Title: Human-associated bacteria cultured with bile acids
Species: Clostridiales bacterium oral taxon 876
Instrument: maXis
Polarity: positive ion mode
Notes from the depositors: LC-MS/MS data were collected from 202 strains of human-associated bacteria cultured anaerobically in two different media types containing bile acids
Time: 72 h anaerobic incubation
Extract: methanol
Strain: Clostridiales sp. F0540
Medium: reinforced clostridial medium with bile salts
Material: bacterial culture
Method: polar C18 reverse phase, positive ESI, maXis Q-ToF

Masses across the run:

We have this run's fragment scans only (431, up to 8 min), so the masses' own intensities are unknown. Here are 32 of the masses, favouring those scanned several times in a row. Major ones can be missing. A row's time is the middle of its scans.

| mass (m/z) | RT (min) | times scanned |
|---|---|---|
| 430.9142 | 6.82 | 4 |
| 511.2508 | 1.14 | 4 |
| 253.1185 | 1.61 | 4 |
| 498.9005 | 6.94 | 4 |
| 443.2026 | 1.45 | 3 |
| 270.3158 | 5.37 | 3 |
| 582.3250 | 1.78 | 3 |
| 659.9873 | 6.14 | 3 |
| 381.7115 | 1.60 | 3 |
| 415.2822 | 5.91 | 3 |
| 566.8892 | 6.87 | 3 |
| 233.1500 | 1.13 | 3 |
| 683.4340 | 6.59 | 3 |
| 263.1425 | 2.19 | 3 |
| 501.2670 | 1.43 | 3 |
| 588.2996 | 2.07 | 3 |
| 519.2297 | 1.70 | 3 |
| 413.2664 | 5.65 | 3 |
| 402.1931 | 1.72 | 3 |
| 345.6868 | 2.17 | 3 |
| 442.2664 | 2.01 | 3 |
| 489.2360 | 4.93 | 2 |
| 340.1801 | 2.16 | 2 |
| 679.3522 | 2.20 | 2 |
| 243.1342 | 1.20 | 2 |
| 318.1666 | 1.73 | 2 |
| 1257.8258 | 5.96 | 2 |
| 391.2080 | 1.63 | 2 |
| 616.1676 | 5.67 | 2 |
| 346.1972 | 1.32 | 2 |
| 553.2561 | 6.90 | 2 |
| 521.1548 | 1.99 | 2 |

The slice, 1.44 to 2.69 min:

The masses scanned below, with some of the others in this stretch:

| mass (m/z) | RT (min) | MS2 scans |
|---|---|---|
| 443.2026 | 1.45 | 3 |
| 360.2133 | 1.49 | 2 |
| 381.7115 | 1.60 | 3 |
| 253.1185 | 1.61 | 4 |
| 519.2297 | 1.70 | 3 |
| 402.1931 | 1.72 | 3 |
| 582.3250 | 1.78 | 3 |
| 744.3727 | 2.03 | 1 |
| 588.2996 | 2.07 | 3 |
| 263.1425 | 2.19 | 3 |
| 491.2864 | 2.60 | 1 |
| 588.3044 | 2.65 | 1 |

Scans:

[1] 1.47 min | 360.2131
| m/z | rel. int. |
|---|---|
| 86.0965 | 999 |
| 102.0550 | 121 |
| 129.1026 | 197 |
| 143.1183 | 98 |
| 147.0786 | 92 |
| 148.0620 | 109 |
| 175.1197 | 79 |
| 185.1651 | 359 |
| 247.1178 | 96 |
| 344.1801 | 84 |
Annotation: C16H30N3O6+; most likely C16H29N3O6 as [M+H]+. No structure assigned.
Ranked candidates for C16H29N3O6 [M+H]+:
- Leu-Val-Glu, CC(C)CC(N)C(=O)NC(C(=O)NC(CCC(=O)O)C(=O)O)C(C)C: 0.06
- Ile-Val-Glu, CCC(C)C(N)C(=O)NC(C(=O)NC(CCC(=O)O)C(=O)O)C(C)C: 0.06
- Val-Leu-Glu, CC(C)CC(NC(=O)C(N)C(C)C)C(=O)NC(CCC(=O)O)C(=O)O: 0.03
- other: 0.85

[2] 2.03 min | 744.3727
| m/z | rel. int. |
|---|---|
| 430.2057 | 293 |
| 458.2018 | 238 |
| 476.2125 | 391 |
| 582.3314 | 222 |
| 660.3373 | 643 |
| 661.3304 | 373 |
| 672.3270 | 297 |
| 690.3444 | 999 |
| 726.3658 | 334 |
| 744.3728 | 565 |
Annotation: Ion C36H51FN7O9+; neutral C36H50FN7O9, RDBE 15; structure open.

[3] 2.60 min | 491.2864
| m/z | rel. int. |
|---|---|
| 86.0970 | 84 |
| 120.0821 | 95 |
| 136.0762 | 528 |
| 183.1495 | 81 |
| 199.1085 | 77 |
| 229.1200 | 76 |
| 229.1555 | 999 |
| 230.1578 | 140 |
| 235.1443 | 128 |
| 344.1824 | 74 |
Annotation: C25H39N4O6+; most likely C25H38N4O6 as [M+H]+. No structure assigned. Likely class: Carboxylic acids and derivatives.
Ranked candidates for C25H38N4O6 [M+H]+:
- tyrosyl-l-valyl-l-prolyl-l-leucine, CC(C)CC(NC(=O)C1CCCN1C(=O)C(NC(=O)C(N)Cc1ccc(O)cc1)C(C)C)C(=O)O: 0.36
- CCC(C)C(NC(=O)C1CCCN1C(=O)C(NC(=O)C(N)Cc1ccc(O)cc1)C(C)C)C(=O)O (in silico): 0.10
- other: 0.54

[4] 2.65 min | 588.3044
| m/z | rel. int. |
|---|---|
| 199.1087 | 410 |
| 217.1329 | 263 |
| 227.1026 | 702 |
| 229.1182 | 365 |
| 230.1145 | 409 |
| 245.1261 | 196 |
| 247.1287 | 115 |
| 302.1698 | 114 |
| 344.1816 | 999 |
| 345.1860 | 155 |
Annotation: C29H42N5O8+; most likely C29H41N5O8 as [M+H]+. No structure assigned. Likely class: Polypeptides.
Ranked candidates for C29H41N5O8 [M+H]+:
- CC(C)C(NC(=O)C(CCC(=O)O)NC(=O)C1CCCN1C(=O)C(Cc1ccccc1)NC(=O)C1CCCN1)C(=O)O (in silico): 0.18
- CC(C)C(NC(=O)C(CCC(=O)O)NC(=O)C1CCCN1C(=O)C1CCCN1C(=O)C(N)Cc1ccccc1)C(=O)O (in silico): 0.03
- other: 0.79

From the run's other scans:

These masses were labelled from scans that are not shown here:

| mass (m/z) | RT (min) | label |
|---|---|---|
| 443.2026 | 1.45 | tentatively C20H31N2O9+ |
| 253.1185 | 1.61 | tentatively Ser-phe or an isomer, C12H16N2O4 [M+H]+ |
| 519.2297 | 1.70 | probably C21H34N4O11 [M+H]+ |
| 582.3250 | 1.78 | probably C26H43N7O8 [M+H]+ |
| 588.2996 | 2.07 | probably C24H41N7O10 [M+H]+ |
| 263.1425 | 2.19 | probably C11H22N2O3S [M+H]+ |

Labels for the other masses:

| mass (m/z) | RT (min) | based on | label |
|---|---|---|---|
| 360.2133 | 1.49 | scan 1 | probably C16H29N3O6 [M+H]+ |
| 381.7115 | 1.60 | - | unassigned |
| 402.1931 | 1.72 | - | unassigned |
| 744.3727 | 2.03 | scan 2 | C36H51FN7O9+ |
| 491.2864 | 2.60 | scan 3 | probably C25H38N4O6 [M+H]+ |
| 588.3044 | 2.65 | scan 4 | probably C29H41N5O8 [M+H]+ |